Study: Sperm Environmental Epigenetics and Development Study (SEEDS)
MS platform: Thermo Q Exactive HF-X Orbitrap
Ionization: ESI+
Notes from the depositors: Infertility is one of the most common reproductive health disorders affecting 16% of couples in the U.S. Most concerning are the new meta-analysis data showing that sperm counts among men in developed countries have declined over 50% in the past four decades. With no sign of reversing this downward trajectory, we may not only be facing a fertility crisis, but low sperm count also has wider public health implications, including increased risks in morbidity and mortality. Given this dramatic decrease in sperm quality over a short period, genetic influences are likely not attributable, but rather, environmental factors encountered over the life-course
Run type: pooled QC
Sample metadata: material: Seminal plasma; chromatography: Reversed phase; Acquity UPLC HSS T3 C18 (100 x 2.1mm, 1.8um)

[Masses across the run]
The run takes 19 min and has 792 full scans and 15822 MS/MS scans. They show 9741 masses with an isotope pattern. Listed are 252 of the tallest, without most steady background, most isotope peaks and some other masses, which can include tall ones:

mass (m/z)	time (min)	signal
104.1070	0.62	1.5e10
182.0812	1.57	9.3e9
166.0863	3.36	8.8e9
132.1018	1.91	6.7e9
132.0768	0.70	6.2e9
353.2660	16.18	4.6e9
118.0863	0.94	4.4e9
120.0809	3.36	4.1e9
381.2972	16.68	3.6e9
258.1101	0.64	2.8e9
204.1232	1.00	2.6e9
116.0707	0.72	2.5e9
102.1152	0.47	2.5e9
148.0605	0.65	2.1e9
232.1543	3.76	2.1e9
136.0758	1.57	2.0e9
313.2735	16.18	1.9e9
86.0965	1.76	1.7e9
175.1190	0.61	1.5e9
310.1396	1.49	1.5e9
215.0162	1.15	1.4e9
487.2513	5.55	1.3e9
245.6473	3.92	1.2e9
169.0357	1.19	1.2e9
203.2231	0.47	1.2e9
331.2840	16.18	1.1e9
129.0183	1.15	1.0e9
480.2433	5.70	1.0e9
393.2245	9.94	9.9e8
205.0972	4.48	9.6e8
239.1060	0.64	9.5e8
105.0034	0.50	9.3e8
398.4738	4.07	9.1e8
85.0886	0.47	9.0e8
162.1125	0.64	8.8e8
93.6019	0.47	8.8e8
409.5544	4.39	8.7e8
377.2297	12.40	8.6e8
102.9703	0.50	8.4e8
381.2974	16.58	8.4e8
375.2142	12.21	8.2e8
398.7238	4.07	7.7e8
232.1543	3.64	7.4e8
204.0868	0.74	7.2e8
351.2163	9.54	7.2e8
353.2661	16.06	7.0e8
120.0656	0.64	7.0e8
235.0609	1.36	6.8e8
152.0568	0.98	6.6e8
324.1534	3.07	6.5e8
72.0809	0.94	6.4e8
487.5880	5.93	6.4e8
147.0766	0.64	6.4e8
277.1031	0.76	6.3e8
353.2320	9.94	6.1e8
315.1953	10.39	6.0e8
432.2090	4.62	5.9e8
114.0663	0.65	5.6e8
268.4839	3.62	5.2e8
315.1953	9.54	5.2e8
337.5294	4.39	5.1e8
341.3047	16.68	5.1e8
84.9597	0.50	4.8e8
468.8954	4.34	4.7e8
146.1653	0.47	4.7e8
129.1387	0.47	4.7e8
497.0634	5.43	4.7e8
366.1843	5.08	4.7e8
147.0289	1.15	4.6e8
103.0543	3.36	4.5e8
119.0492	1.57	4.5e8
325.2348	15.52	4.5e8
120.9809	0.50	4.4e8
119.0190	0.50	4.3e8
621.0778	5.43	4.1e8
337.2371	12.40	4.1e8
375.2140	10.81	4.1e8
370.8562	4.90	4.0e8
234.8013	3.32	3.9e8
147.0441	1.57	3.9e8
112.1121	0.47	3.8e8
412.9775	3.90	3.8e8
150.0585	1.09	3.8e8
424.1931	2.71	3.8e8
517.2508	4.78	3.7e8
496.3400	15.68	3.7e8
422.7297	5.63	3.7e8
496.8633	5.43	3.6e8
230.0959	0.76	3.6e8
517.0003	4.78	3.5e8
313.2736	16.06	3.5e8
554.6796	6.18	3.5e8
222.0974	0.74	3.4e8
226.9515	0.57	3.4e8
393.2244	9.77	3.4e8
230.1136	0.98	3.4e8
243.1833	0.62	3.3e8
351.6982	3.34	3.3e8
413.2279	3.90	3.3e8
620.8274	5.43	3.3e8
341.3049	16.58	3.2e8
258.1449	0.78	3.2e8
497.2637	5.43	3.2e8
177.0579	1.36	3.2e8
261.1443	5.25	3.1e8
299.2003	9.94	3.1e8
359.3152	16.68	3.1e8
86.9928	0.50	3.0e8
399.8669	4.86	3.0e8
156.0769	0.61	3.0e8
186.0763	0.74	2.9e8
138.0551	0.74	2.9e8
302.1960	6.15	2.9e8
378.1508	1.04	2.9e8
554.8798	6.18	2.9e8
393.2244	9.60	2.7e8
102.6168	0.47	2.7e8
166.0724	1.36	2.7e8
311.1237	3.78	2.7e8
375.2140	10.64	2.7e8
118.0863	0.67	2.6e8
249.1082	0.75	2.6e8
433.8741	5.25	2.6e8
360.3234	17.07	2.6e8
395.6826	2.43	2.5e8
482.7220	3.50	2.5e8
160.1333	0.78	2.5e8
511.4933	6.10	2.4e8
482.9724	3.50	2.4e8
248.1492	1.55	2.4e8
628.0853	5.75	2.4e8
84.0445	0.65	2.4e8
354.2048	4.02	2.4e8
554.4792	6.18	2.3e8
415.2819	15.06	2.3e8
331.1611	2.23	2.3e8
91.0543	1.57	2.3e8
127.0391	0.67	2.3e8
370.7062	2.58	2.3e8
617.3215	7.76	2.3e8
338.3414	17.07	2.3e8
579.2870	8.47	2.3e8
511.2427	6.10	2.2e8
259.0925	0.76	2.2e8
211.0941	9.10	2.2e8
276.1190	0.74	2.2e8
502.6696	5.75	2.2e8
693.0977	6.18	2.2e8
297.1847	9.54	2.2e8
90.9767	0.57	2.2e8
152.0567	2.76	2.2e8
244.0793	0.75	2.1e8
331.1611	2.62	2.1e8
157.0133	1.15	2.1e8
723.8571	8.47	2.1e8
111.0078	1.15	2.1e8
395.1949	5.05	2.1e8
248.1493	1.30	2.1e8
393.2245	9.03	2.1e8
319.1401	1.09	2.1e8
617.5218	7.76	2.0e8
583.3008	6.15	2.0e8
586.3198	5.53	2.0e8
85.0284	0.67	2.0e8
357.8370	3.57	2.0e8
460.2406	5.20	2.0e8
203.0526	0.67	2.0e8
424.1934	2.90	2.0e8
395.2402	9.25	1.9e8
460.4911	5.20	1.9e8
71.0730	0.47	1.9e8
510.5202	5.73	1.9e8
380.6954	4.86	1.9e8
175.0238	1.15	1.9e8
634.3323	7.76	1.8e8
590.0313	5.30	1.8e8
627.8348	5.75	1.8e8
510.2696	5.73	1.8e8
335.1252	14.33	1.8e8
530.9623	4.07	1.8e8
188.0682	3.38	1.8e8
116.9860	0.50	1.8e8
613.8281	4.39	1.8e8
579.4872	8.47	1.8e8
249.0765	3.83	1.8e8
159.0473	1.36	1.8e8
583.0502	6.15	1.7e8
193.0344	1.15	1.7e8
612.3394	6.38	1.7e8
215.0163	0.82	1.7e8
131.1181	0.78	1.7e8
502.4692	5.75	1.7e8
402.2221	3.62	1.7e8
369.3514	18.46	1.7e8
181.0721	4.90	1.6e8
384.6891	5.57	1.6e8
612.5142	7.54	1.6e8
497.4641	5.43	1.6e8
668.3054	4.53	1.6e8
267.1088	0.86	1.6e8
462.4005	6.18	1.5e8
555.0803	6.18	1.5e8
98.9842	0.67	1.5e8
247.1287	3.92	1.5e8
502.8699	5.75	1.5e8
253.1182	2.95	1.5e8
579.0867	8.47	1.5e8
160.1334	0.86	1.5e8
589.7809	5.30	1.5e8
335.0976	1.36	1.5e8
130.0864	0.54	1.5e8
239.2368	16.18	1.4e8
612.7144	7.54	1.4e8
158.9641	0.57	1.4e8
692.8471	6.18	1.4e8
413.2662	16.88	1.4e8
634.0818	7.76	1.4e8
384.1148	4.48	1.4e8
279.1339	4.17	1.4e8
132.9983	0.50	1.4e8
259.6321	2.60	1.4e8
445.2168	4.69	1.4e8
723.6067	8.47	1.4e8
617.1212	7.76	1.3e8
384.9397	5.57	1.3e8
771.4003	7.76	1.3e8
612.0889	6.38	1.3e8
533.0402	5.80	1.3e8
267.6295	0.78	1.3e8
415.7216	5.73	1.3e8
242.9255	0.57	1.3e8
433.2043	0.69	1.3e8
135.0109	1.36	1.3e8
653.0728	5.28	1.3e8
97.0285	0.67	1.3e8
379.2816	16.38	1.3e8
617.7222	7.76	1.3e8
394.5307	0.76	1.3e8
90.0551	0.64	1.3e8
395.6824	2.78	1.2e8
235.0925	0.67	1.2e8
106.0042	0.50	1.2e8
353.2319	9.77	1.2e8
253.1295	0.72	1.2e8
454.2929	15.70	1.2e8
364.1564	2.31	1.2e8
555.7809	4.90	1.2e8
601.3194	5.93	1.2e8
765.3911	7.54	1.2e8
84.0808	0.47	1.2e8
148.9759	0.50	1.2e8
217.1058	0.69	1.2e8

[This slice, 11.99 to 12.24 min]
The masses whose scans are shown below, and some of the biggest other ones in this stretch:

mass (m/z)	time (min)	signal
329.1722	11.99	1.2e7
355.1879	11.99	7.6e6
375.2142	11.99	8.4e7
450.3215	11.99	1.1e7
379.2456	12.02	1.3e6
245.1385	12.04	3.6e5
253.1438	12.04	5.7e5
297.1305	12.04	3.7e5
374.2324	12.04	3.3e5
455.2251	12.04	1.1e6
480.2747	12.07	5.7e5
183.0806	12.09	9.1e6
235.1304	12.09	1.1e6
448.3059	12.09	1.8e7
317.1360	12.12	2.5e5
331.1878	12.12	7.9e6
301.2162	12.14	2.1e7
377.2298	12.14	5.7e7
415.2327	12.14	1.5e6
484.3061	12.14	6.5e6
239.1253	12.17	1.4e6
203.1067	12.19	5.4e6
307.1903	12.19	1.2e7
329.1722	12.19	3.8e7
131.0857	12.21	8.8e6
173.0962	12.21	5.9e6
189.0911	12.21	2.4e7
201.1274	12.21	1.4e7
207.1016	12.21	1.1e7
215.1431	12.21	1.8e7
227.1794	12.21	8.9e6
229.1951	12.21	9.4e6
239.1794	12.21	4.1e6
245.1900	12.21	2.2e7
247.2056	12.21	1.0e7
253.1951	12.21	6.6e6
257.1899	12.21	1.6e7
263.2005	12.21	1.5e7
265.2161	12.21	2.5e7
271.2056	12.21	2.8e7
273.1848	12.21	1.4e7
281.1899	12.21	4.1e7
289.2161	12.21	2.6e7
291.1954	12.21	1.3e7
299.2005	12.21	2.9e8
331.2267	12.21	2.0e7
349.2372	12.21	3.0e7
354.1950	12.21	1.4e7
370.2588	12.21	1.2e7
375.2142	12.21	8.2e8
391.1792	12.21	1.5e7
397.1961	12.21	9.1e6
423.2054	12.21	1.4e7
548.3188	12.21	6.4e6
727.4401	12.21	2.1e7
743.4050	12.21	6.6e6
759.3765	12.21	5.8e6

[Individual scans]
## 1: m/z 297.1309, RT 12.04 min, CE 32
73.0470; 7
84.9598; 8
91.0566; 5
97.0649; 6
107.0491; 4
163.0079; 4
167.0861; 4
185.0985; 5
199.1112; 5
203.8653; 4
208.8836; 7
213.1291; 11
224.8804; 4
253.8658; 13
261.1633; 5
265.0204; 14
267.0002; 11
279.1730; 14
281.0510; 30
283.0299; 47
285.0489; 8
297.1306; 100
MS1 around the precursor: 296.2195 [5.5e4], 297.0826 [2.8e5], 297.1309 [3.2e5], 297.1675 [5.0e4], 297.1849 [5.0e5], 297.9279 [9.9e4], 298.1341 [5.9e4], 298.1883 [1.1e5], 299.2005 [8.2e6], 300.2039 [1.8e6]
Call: Fragments with one fitting formula: 167.0861 C13H11+, 107.0491 C7H7O+, 97.0649 C6H9O+. The spectrum may be mixed.

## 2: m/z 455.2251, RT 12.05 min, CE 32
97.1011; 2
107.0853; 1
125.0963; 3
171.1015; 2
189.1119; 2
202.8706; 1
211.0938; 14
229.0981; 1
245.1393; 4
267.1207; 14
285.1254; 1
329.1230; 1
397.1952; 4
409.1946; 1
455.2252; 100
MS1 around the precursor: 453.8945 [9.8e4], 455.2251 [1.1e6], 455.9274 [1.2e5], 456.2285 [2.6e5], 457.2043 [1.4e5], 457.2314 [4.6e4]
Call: Ion formula probably C21H36NaO9+.
Peak assignments: 97.1011 C7H13+ | 107.0853 C8H11+ | 125.0963 C8H13O+ | 171.1015 C9H15O3+ | 189.1119 C9H17O4+ | 211.0938 C9H16NaO4+ | 245.1393 C12H21O5+ | 267.1207 C12H20NaO5+ | 329.1230 C15H21O8+ | 455.2252 precursor

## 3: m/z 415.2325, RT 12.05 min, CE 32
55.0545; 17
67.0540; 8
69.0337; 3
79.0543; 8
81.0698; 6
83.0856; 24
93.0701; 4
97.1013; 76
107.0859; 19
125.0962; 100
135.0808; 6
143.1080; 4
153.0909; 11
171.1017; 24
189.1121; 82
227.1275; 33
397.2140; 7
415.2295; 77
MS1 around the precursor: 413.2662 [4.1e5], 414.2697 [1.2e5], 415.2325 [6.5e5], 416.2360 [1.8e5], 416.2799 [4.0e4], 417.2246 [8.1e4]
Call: Tentative formulas, best first: C21H35O8+ 0.90. Assuming C21H35O8+: assigned product ions: 227.1275 C12H19O4+, 189.1121 C9H17O4+, 171.1017 C9H15O3+, 153.0909 C9H13O2+, 135.0808 C9H11O+, 125.0962 C8H13O+, 107.0859 C8H11+, 97.1013 C7H13+, 83.0856 C6H11+, 81.0698 C6H9+, 79.0543 C6H7+, 67.0540 C5H7+, 55.0545 C4H7+.

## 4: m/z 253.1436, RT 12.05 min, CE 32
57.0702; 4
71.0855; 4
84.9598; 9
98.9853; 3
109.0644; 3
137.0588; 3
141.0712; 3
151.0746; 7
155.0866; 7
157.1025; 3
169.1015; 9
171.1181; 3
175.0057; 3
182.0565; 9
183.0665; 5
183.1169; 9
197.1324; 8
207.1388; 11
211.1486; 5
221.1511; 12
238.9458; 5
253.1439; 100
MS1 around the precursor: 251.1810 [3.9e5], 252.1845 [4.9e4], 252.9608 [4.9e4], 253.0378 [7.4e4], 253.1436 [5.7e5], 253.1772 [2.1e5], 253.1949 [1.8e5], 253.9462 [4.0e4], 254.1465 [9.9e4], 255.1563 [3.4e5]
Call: Ion formula probably C14H21O4+.

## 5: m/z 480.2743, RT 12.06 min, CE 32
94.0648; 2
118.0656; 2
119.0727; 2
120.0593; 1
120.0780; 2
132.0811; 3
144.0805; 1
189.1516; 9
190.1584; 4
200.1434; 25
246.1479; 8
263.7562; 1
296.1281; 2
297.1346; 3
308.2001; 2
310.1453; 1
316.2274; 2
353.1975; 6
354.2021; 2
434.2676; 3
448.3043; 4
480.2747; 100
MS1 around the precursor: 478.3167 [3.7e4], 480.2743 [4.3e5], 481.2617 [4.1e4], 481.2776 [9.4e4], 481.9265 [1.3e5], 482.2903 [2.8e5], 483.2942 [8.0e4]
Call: Likely formula C29H37NO5 ([M+H]+, ion C29H38NO5+).
Peak assignments: 94.0648 C6H8N+ | 118.0656 C8H8N+ | 132.0811 C9H10N+ | 144.0805 C10H10N+ | 189.1516 C13H19N+• | 190.1584 C13H20N+ | 200.1434 C14H18N+ | 296.1281 C18H18NO3+ | 308.2001 C21H26NO+ | 316.2274 C20H30NO2+ | 353.1975 C22H27NO3+• | 480.2747 precursor

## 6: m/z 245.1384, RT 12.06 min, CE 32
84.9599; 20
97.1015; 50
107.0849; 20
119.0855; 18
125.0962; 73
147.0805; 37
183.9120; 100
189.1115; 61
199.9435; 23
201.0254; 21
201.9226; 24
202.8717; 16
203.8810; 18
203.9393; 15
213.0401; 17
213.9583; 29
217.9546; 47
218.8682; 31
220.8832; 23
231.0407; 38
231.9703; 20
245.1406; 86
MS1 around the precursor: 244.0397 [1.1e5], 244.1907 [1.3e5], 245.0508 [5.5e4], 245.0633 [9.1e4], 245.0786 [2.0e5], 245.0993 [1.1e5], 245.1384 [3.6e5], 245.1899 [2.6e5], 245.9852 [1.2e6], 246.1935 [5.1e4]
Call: Elutes with scan 2, which has this ion among its fragments, so it may be a piece formed before the scan. Going by this scan only: Fragments with one fitting formula: 125.0962 C8H13O+, 97.1015 C7H13+. The spectrum may be mixed.

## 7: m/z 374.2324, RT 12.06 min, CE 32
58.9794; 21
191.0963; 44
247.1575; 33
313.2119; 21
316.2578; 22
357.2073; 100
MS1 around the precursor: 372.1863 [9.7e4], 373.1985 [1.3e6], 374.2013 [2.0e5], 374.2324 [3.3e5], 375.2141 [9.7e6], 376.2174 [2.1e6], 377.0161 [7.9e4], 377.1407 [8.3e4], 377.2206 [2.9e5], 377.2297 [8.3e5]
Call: Ion formula probably C22H32NO4+.
Peak assignments: 247.1575 C15H21NO2+• | 357.2073 C22H29O4+ loss of NH3

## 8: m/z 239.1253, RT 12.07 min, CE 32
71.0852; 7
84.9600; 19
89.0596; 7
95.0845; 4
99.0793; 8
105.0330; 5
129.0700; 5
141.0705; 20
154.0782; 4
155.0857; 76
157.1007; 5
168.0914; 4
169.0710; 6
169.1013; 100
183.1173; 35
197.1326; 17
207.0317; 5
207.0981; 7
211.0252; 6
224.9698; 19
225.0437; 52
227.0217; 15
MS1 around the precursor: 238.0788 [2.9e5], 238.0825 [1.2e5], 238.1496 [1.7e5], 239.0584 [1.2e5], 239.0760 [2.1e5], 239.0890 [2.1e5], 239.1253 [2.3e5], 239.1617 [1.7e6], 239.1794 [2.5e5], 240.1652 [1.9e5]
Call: Reads as siloxane background ion. A better scan would help confirm this. The spectrum may be mixed.

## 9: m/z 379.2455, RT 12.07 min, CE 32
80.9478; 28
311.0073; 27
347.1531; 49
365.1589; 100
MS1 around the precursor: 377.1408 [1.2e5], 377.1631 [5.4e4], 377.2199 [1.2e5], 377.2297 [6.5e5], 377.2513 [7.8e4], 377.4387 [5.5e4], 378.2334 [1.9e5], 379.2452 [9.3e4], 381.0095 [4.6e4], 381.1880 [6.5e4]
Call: Ion formula probably C20H36NaO5+. A better scan would help confirm this.

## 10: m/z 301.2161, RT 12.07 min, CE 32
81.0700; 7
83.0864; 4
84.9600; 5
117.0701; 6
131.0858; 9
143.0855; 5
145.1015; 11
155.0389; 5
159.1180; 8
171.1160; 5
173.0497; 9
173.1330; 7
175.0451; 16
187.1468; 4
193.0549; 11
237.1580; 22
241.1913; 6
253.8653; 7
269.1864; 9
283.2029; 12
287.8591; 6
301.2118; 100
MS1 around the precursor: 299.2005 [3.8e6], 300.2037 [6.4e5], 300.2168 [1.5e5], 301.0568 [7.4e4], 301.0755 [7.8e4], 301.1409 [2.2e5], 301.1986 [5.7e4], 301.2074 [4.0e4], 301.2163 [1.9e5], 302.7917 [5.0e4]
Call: Fragments with one fitting formula: 173.1330 C13H17+, 145.1015 C11H13+, 143.0855 C11H11+, 131.0858 C10H11+, 117.0701 C9H9+, 81.0700 C6H9+. The spectrum may be mixed.

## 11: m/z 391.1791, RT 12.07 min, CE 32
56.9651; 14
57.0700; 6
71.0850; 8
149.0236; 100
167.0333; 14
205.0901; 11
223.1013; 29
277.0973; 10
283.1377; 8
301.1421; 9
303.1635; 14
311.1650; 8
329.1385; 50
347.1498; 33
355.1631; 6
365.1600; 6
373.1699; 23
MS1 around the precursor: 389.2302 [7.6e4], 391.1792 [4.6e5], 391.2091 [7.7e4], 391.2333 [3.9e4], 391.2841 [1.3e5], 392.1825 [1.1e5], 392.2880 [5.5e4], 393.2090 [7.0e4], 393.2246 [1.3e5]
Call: Neutral losses: H2O to 373.1699. Fragments with one fitting formula: 71.0850 C5H11+, 57.0700 C4H9+.

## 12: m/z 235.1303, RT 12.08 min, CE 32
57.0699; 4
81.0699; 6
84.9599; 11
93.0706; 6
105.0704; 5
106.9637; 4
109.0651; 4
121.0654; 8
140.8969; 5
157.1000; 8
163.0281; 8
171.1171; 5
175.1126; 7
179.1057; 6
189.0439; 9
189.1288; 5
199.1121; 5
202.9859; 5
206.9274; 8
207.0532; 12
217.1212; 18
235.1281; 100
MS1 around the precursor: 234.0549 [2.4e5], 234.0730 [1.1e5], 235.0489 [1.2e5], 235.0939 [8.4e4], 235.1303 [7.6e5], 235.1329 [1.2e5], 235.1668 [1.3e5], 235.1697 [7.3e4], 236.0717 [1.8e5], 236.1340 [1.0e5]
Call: Fragments with one fitting formula: 109.0651 C7H9O+, 93.0706 C7H9+, 81.0699 C6H9+, 57.0699 C4H9+.

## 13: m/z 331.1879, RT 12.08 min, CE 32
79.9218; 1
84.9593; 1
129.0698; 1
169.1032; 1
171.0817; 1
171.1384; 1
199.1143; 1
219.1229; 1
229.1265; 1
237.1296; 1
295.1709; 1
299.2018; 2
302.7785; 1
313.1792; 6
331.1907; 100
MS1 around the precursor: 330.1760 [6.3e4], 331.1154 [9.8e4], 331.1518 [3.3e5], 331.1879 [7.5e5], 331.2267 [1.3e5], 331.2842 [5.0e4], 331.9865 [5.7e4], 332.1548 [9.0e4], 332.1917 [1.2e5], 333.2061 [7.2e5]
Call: Fragments with one fitting formula: 171.1384 C10H19O2+, 129.0698 C10H9+.

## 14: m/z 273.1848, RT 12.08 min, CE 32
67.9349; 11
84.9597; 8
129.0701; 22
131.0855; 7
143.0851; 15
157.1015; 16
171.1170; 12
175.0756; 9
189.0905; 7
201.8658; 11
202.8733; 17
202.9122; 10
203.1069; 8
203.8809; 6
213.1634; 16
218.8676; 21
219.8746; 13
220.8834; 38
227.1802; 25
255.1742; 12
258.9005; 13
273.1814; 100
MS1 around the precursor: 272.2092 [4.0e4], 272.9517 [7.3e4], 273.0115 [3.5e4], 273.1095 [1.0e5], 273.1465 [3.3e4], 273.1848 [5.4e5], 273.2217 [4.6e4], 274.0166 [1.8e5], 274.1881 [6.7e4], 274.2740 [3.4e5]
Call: Neutral losses: H2O to 255.1742, CH2O2 to 227.1802, C2H4O2 to 213.1634. Fragments with one fitting formula: 171.1170 C13H15+, 157.1015 C12H13+, 143.0851 C11H11+, 131.0855 C10H11+, 129.0701 C10H9+.

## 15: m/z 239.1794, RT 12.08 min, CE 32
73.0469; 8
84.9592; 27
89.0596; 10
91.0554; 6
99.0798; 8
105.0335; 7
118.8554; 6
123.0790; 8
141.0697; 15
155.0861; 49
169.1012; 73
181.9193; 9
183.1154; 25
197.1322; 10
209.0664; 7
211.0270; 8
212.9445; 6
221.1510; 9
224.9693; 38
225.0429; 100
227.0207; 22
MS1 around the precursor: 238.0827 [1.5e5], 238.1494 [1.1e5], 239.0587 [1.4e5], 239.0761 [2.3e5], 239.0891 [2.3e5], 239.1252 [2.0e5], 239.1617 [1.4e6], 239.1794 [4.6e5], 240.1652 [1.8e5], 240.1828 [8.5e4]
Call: Composition C18H23+; not identified further. A better scan would help confirm this. The spectrum may be mixed.

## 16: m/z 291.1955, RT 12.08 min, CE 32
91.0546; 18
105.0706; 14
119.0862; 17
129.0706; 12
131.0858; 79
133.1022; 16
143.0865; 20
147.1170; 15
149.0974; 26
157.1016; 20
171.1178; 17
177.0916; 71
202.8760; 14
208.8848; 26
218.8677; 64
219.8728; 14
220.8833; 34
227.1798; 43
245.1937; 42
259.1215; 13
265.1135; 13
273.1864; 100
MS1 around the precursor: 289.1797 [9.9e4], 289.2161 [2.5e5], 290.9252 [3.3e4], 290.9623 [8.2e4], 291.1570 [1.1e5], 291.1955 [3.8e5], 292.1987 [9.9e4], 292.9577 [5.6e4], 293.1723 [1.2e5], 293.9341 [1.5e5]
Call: Composition C18H27O3+; not identified further.

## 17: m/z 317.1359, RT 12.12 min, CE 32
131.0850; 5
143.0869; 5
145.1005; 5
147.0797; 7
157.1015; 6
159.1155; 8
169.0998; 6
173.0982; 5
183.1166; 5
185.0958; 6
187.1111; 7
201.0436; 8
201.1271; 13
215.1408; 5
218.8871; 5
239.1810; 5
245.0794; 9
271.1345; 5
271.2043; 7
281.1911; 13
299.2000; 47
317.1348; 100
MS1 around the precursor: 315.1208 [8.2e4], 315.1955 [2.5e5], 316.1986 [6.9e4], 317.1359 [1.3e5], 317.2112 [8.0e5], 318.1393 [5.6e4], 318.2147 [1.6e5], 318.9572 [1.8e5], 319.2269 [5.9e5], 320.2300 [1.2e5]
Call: Fragments with one fitting formula: 157.1015 C12H13+. The spectrum may be mixed.

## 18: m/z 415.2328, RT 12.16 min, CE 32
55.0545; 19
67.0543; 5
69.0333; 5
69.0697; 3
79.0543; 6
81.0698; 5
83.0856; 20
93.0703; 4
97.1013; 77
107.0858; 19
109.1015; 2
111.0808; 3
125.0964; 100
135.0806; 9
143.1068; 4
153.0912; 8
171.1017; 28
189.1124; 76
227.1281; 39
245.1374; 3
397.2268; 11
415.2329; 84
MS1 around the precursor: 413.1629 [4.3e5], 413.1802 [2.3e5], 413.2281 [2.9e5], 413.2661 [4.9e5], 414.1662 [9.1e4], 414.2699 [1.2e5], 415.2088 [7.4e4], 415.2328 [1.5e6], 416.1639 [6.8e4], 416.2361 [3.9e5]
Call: Composition C21H35O8+; not identified further.
Peak assignments: 55.0545 C4H7+ | 67.0543 C5H7+ | 69.0333 C4H5O+ | 79.0543 C6H7+ | 81.0698 C6H9+ | 83.0856 C6H11+ | 97.1013 C7H13+ | 107.0858 C8H11+ | 125.0964 C8H13O+ | 135.0806 C9H11O+ | 143.1068 C8H15O2+ | 153.0912 C9H13O2+ | 171.1017 C9H15O3+ | 189.1124 C9H17O4+ | 227.1281 C12H19O4+ | 415.2329 precursor

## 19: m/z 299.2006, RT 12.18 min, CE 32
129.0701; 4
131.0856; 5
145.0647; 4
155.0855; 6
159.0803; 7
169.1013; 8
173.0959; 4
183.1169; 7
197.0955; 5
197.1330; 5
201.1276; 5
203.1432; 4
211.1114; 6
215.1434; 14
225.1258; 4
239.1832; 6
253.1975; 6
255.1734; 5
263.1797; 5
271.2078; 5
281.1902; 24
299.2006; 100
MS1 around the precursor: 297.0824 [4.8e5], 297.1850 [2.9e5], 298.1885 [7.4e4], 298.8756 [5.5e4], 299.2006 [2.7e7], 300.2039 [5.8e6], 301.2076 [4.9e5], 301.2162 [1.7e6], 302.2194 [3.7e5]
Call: Composition C20H27O2+; not identified further. May be an in-source fragment.
Peak assignments: 129.0701 C10H9+ | 131.0856 C10H11+ | 145.0647 C10H9O+ | 155.0855 C12H11+ | 159.0803 C11H11O+ | 169.1013 C13H13+ | 173.0959 C12H13O+ | 183.1169 C14H15+ | 197.0955 C14H13O+ | 197.1330 C15H17+ | 201.1276 C14H17O+ loss of C6H10O | 203.1432 C14H19O+ loss of C6H8O | 211.1114 C15H15O+ loss of C5H12O | 215.1434 C15H19O+ loss of C5H8O | 263.1797 C20H23+ loss of 2 H2O | 281.1902 C20H25O+ loss of H2O | 299.2006 precursor

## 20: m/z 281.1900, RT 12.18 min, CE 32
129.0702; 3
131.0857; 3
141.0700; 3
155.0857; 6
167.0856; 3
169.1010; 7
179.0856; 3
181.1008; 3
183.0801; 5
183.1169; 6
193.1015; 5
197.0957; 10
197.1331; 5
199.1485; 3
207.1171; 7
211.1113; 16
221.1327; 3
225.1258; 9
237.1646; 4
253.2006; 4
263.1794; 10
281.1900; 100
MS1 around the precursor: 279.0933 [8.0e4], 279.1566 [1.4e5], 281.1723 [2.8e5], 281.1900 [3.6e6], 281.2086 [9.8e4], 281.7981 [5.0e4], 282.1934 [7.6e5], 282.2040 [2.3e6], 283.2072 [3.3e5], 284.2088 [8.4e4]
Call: Elutes with scan 19, whose fragments include this mass, so it may be a piece broken off in the ion source. Going by this scan only: Composition C20H25O+; not identified further.
Peak assignments: 129.0702 C10H9+ | 131.0857 C10H11+ | 141.0700 C11H9+ | 155.0857 C12H11+ | 167.0856 C13H11+ | 169.1010 C13H13+ | 179.0856 C14H11+ | 181.1008 C14H13+ | 183.0801 C13H11O+ loss of C7H14 | 183.1169 C14H15+ loss of C6H10O | 193.1015 C15H13+ loss of C5H12O | 197.0957 C14H13O+ loss of C6H12 | 197.1331 C15H17+ loss of C5H8O | 199.1485 C15H19+ loss of C5H6O | 207.1171 C16H15+ loss of C4H10O | 211.1113 C15H15O+ loss of C5H10 | 221.1327 C17H17+ loss of C3H8O | 237.1646 C18H21+ loss of C2H4O | 263.1794 C20H23+ loss of H2O | 281.1900 precursor

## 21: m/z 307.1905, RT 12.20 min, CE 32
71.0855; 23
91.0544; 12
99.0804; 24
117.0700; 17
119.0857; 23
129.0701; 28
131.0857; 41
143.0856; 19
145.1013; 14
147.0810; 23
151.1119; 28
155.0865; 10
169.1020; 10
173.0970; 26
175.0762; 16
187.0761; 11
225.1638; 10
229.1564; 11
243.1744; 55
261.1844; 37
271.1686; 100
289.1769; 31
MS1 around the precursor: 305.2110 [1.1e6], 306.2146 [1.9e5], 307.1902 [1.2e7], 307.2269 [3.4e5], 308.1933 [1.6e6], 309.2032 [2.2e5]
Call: Composition C18H27O4+; not identified further.
Peak assignments: 71.0855 C5H11+ | 91.0544 C7H7+ | 99.0804 C6H11O+ | 117.0700 C9H9+ | 119.0857 C9H11+ | 129.0701 C10H9+ | 131.0857 C10H11+ | 143.0856 C11H11+ | 145.1013 C11H13+ | 147.0810 C10H11O+ | 151.1119 C10H15O+ | 155.0865 C12H11+ | 173.0970 C12H13O+ | 175.0762 C11H11O2+ | 225.1638 C17H21+ | 243.1744 C17H23O+ loss of CH2O2 + H2O | 261.1844 C17H25O2+ loss of CH2O2 | 271.1686 C18H23O2+ loss of 2 H2O

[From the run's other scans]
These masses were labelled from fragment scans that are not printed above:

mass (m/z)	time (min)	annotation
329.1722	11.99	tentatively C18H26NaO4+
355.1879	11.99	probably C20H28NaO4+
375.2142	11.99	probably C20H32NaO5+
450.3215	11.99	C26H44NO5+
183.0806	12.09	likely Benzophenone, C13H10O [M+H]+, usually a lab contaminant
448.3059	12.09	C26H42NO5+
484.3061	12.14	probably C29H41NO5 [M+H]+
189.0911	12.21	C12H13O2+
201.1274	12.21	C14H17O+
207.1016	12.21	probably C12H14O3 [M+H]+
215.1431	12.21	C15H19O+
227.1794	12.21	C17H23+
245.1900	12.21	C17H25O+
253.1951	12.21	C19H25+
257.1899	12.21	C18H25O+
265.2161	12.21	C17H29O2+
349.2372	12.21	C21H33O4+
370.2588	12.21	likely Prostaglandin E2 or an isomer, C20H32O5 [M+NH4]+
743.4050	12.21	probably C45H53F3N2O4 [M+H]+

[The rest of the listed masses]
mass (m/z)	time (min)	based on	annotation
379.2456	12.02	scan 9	tentatively C20H36NaO5+
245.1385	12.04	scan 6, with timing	probably an in-source fragment of the molecule that gives 455.2251 (tentatively C21H36NaO9+)
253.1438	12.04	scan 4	tentatively C14H21O4+
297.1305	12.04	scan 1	not assigned
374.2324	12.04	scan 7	tentatively C22H32NO4+
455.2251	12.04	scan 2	tentatively C21H36NaO9+
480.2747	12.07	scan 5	probably C29H37NO5 [M+H]+
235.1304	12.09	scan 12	not assigned
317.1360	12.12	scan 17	not assigned
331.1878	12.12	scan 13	not assigned
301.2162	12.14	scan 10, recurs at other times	not assigned (perhaps background, or a peak's tail)
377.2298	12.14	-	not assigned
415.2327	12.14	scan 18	C21H35O8+
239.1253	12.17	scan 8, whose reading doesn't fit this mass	not assigned
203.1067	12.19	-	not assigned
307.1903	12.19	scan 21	C18H27O4+
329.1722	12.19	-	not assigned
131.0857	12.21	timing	probably an in-source fragment of the molecule that gives 307.1903 (C18H27O4+)
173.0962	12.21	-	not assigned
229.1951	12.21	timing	probably [M+H-2H2O]+ of the molecule that gives 265.2161 (C17H28O2)
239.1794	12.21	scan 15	probably C18H23+ (the spectrum may be mixed)
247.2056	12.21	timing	probably [M+H-H2O]+ of the molecule that gives 265.2161 (C17H28O2)
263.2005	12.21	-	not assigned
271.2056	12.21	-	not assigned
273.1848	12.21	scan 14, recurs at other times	not assigned (perhaps background, or a peak's tail)
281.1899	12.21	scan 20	C20H25O+
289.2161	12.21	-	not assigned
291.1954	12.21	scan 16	probably C18H27O3+
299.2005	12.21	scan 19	C20H27O2+
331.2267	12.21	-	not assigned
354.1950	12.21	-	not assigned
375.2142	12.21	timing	probably [M+Na]+ of the molecule that gives 370.2588 (likely Prostaglandin E2 or an isomer)
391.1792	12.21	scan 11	not assigned
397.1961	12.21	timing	probably [M+2Na-H]+ of the molecule that gives 370.2588 (likely Prostaglandin E2 or an isomer)
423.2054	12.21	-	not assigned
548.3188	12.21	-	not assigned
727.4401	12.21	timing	probably [2M+Na]+ of the molecule that gives 370.2588 (likely Prostaglandin E2 or an isomer)
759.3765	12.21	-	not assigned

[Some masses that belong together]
- At 12.21 min, 4 masses probably come from one molecule, likely Prostaglandin E2 or an isomer (C20H32O5): 370.2588 [M+NH4]+, 375.2142 [M+Na]+, 397.1961 [M+2Na-H]+ and 727.4401 [2M+Na]+.
- At 12.21 min, 3 masses probably come from one molecule, C17H28O2: 265.2161 [M+H]+, 247.2056 [M+H-H2O]+ and 229.1951 [M+H-2H2O]+.